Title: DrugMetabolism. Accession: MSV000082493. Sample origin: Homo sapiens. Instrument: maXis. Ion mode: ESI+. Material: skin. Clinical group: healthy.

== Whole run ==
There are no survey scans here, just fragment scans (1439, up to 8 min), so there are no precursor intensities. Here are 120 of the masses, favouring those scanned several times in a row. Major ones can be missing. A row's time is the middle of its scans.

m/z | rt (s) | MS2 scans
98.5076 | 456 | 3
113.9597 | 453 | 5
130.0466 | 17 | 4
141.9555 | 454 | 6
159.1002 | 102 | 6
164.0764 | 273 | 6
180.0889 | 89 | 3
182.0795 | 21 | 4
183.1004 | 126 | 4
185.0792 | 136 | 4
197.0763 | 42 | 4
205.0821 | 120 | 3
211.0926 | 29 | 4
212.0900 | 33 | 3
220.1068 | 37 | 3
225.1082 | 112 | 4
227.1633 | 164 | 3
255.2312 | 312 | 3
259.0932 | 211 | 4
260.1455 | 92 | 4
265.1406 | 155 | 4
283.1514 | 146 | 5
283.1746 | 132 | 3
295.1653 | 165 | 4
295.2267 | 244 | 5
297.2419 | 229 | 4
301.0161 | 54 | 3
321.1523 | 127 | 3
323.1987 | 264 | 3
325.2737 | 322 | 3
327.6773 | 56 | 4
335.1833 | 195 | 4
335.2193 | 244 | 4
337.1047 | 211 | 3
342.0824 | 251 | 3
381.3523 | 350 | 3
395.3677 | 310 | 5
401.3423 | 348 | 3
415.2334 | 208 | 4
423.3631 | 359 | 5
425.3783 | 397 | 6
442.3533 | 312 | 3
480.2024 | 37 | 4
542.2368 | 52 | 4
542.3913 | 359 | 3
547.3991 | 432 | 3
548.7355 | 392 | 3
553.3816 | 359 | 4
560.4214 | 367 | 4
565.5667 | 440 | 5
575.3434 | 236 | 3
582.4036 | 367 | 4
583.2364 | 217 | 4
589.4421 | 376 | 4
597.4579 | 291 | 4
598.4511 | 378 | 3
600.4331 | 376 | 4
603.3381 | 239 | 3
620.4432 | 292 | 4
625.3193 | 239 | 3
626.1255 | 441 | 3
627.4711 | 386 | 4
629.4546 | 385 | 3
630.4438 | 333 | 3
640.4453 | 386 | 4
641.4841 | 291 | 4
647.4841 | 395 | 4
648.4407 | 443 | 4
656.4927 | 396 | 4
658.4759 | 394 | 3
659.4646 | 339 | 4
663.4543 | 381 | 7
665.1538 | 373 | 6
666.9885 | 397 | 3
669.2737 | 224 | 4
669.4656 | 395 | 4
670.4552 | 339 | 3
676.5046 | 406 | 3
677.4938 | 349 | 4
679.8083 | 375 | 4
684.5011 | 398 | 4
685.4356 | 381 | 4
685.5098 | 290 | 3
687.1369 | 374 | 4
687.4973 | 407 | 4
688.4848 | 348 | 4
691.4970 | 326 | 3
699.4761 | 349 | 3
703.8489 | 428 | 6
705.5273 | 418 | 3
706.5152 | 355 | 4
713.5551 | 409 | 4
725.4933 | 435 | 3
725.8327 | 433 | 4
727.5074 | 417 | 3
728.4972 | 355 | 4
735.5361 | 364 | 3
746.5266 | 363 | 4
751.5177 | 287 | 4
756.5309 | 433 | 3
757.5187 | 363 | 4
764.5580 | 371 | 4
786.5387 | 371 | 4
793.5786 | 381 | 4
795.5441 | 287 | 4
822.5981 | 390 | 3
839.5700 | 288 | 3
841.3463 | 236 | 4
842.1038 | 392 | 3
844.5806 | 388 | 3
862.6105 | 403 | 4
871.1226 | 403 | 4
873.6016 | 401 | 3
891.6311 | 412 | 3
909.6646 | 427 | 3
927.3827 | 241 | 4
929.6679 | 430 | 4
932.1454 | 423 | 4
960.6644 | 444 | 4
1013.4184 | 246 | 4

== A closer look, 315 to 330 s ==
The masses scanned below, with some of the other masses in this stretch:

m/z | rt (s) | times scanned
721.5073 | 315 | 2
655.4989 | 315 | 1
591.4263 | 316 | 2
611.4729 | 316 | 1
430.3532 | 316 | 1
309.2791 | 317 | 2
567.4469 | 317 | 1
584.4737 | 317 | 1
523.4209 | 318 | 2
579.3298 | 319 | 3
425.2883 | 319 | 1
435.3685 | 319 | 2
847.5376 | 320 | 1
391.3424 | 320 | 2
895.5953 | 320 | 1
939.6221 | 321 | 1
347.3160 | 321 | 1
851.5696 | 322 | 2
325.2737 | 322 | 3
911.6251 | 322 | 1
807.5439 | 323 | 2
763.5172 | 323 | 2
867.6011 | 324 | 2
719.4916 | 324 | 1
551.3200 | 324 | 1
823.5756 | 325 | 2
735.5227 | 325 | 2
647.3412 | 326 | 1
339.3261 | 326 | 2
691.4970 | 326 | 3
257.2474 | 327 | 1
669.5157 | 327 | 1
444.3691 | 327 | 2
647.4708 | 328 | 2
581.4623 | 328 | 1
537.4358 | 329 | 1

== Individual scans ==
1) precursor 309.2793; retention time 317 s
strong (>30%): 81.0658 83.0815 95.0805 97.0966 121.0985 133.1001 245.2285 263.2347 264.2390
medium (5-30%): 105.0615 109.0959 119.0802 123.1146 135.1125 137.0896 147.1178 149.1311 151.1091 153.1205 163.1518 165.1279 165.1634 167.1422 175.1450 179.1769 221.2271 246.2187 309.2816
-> Likely formula C20H36O2 ([M+H]+, ion C20H37O2+).

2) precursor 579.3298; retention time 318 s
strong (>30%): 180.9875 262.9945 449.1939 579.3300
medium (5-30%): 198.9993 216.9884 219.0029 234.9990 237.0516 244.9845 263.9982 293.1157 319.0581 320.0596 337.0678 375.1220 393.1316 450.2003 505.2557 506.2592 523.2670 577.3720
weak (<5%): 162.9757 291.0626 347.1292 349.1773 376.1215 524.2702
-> Best ion formula, uncertain: C28H52O10P+.
Peak assignments: m/z 579.3300 C28H52O10P+ precursor; m/z 523.2670 C24H44O10P+; m/z 505.2557 C24H42O9P+; m/z 449.1939 C20H34O9P+; m/z 393.1316 C16H26O9P+; m/z 337.0678 C12H18O9P+; m/z 244.9845 C8H6O7P+; m/z 234.9990 C7H8O7P+; m/z 219.0029 C7H8O6P+; m/z 216.9884 C7H6O6P+; m/z 198.9993 C4H8O7P+; m/z 180.9875 C4H6O6P+

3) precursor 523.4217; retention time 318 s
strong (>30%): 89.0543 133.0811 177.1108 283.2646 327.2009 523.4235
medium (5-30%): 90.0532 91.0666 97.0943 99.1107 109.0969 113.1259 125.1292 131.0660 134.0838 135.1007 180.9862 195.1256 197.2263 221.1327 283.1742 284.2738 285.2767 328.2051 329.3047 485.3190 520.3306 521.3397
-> Best ion formula, uncertain: C28H59O8+. This scan alone may not settle the call.

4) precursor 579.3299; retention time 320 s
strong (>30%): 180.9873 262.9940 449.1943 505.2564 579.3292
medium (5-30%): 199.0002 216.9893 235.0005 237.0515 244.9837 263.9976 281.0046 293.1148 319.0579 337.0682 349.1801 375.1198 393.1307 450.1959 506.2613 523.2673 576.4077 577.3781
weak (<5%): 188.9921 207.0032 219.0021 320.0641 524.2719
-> Best ion formula, uncertain: C28H52O10P+.
Peak assignments: m/z 579.3292 C28H52O10P+ precursor; m/z 523.2673 C24H44O10P+; m/z 505.2564 C24H42O9P+; m/z 449.1943 C20H34O9P+; m/z 393.1307 C16H26O9P+; m/z 337.0682 C12H18O9P+; m/z 244.9837 C8H6O7P+; m/z 219.0021 C7H8O6P+; m/z 216.9893 C7H6O6P+; m/z 207.0032 C6H8O6P+; m/z 188.9921 C6H6O5P+; m/z 180.9873 C4H6O6P+

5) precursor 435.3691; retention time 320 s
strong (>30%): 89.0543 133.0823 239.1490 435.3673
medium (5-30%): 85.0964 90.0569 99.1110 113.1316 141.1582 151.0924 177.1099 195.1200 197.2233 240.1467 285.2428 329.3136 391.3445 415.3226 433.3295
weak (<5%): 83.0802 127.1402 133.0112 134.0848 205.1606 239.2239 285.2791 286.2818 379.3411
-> Best ion formula, uncertain: C24H51O6+. This scan alone may not settle the call. Much of the strong signal is not assigned to this ion.

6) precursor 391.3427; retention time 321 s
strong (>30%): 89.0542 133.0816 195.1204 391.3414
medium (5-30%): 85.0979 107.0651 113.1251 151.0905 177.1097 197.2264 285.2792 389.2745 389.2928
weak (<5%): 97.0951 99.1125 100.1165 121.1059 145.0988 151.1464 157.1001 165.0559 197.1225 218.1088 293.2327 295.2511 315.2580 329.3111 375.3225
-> Likely formula C22H46O5 ([M+H]+, ion C22H47O5+). This scan alone may not settle the call.
Chance of each structure for C22H46O5 [M+H]+: 2-[2-[2-(2-tetradecoxyethoxy)ethoxy]ethoxy]ethanol, CCCCCCCCCCCCCCOCCOCCOCCOCCO: 0.31; 2-[2-[2-(2-tetradecan-6-yloxyethoxy)ethoxy]ethoxy]ethanol, CCCCCCCCC(CCCCC)OCCOCCOCCOCCO: 0.07; 2-[2-[2-(2-tetradecan-7-yloxyethoxy)ethoxy]ethoxy]ethanol, CCCCCCCC(CCCCCC)OCCOCCOCCOCCO: 0.05; 2-[2-[2-(2-tetradecan-4-yloxyethoxy)ethoxy]ethoxy]ethanol, CCCCCCCCCCC(CCC)OCCOCCOCCOCCO: 0.03; not listed: 0.54
Peak assignments: m/z 391.3414 C22H47O5+ precursor; m/z 285.2792 C18H37O2+; m/z 197.2264 C14H29+; m/z 195.1204 C8H19O5+

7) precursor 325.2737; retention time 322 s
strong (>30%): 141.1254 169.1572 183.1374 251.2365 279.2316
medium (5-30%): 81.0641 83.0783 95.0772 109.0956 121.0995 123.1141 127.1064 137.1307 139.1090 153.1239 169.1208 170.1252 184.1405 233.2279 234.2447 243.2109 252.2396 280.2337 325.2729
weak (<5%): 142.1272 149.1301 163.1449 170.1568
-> Tentatively the lipid FA 18:2;O ethyl ester (C20H36O3, [M+H]+).
Peak assignments: m/z 325.2729 C20H37O3+ precursor; m/z 279.2316 C18H31O2+; m/z 251.2365 C17H31O+; m/z 243.2109 C18H27+; m/z 183.1374 C11H19O2+; m/z 169.1572 C11H21O+; m/z 169.1208 C10H17O2+; m/z 141.1254 C9H17O+; m/z 137.1307 C10H17+; m/z 121.0995 C9H13+

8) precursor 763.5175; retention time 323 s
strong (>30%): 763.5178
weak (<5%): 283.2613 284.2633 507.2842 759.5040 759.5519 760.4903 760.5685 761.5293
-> Best ion formula, uncertain: C42H77NaO8P+. This ion alone may not settle the call.

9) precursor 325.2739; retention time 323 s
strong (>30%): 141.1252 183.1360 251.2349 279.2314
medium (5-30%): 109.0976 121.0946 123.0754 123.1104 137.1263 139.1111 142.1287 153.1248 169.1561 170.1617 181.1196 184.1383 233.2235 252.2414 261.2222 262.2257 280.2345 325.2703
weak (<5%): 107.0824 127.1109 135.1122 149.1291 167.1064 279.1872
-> Tentatively the lipid FA 18:2;O ethyl ester (C20H36O3, [M+H]+).
Peak assignments: m/z 325.2703 C20H37O3+ precursor; m/z 279.2314 C18H31O2+; m/z 261.2222 C18H29O+; m/z 251.2349 C17H31O+; m/z 233.2235 C17H29+; m/z 183.1360 C11H19O2+; m/z 181.1196 C11H17O2+; m/z 167.1064 C10H15O2+; m/z 141.1252 C9H17O+; m/z 139.1111 C9H15O+; m/z 127.1109 C8H15O+

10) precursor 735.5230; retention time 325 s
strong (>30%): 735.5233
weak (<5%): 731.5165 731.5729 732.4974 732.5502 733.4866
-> Best ion formula, uncertain: C37H76NaO12+. This ion alone may not settle the call.

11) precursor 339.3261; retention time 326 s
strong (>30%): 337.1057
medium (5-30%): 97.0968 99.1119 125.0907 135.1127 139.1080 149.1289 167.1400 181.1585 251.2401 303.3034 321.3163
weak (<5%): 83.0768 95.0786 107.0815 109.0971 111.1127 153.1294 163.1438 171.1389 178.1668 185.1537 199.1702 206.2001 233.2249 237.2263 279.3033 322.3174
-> Composition C22H43O2+; not identified further. Much of the strong signal is not assigned to this ion.

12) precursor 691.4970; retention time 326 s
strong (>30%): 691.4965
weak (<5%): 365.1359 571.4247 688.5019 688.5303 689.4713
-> Best ion formula, uncertain: C35H72NaO11+. This ion alone may not settle the call.

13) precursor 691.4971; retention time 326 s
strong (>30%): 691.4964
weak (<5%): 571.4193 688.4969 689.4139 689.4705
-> Best ion formula, uncertain: C35H72NaO11+. This ion alone may not settle the call.

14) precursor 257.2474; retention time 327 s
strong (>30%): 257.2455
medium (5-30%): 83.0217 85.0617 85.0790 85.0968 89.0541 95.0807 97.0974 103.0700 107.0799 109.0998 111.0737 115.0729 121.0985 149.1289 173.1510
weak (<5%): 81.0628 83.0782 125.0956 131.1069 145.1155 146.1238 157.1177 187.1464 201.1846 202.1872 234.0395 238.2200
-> Best ion formula, uncertain: C16H33O2+.

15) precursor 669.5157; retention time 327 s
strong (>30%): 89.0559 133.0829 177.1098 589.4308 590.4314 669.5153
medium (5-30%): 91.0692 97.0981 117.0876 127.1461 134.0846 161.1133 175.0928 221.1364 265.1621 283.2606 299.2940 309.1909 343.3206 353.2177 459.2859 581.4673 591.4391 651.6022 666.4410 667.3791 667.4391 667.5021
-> Likely formula C35H72O11 ([M+H]+, ion C35H73O11+).
Chance of each structure for C35H72O11 [M+H]+: CCCCCCCCCCCCCCCOCCOCCOCCOCCOCCOCCOCCOCCOCCOCCO: 0.49; not listed: 0.51
Peak assignments: m/z 669.5153 C35H73O11+ precursor; m/z 591.4391 C32H63O9+; m/z 589.4308 C32H61O9+; m/z 353.2177 C16H33O8+; m/z 343.3206 C21H43O3+; m/z 309.1909 C14H29O7+; m/z 299.2940 C19H39O2+; m/z 283.2606 C18H35O2+; m/z 265.1621 C12H25O6+; m/z 221.1364 C10H21O5+; m/z 177.1098 C8H17O4+; m/z 127.1461 C9H19+

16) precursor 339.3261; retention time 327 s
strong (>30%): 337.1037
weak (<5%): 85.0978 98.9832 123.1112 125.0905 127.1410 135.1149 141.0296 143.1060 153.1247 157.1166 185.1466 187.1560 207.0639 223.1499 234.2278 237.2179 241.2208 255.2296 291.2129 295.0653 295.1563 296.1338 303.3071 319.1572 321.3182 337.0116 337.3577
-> Composition C22H43O2+; not identified further. This scan alone may not settle the call. Much of the strong signal is not assigned to this ion.

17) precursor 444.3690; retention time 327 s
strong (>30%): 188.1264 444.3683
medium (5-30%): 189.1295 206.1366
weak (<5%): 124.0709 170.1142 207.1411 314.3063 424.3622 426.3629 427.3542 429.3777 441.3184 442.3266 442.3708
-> Best ion formula, uncertain: C25H50NO5+. This scan alone may not settle the call.
Peak assignments: m/z 444.3683 C25H50NO5+ precursor; m/z 206.1366 C9H20NO4+; m/z 188.1264 C9H18NO3+

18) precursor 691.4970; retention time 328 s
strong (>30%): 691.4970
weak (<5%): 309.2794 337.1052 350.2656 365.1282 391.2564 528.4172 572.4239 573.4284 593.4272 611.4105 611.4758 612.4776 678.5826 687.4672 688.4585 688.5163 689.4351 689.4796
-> Comes out with scan 15, and together they fit one molecule, C35H72O11, as [M+H]+ there and [M+Na]+ here. So this ion is probably C35H72NaO11+.

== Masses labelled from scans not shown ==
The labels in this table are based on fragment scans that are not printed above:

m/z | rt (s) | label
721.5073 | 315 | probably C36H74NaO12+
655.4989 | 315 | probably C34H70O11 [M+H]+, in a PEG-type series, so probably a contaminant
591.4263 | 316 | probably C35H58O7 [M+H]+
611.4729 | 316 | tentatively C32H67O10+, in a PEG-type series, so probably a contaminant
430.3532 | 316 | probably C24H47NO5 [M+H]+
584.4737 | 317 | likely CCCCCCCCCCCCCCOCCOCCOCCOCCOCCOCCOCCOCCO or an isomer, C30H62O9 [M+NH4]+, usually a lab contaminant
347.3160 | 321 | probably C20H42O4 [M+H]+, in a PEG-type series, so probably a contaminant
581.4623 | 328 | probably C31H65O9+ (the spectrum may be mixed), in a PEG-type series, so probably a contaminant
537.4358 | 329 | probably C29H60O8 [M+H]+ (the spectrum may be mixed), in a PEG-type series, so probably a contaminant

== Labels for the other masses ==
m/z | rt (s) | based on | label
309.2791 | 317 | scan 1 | probably C20H36O2 [M+H]+
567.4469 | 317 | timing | probably [M+H]+ of the molecule that gives 584.4737 (likely CCCCCCCCCCCCCCOCCOCCOCCOCCOCCOCCOCCOCCO or an isomer), usually a lab contaminant
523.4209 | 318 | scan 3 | tentatively C28H59O8+, in a PEG-type series, so probably a contaminant
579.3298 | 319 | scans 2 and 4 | tentatively C28H52O10P+
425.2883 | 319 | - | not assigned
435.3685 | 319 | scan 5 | tentatively C24H51O6+ (the spectrum may be mixed), in a PEG-type series, so probably a contaminant
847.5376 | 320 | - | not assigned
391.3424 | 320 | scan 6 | probably C22H46O5 [M+H]+, in a PEG-type series, so probably a contaminant
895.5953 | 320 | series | probably a PEG-type polymer or detergent, in a series with steps of C2H4O
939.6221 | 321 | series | probably a PEG-type polymer or detergent, in a series with steps of C2H4O
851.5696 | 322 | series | probably a PEG-type polymer or detergent, in a series with steps of C2H4O
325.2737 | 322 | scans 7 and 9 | tentatively FA 18:2;O ethyl ester, C20H36O3 [M+H]+
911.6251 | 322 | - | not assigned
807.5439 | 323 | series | probably a PEG-type polymer or detergent, in a series with steps of C2H4O
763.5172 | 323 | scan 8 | tentatively C42H77NaO8P+, in a PEG-type series, so probably a contaminant
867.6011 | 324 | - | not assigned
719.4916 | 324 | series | probably a PEG-type polymer or detergent, in a series with steps of C2H4O
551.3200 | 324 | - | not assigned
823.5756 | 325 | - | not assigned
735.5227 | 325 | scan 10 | tentatively C37H76NaO12+
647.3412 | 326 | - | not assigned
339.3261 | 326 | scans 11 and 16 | probably C22H43O2+ (the spectrum may be mixed)
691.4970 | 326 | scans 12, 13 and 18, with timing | probably [M+Na]+ of the molecule that gives 669.5157 (C35H72O11)
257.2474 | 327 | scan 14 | tentatively C16H33O2+
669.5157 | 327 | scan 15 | probably C35H72O11 [M+H]+
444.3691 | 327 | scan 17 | tentatively C25H50NO5+
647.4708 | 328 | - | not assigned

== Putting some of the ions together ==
- At 317 s, 2 masses probably come from one molecule, likely CCCCCCCCCCCCCCOCCOCCOCCOCCOCCOCCOCCOCCO or an isomer (C30H62O9), usually a lab contaminant: 584.4737 [M+NH4]+ and 567.4469 [M+H]+.
- At 327 s, 2 masses probably come from one molecule, C35H72O11: 669.5157 [M+H]+ and 691.4970 [M+Na]+.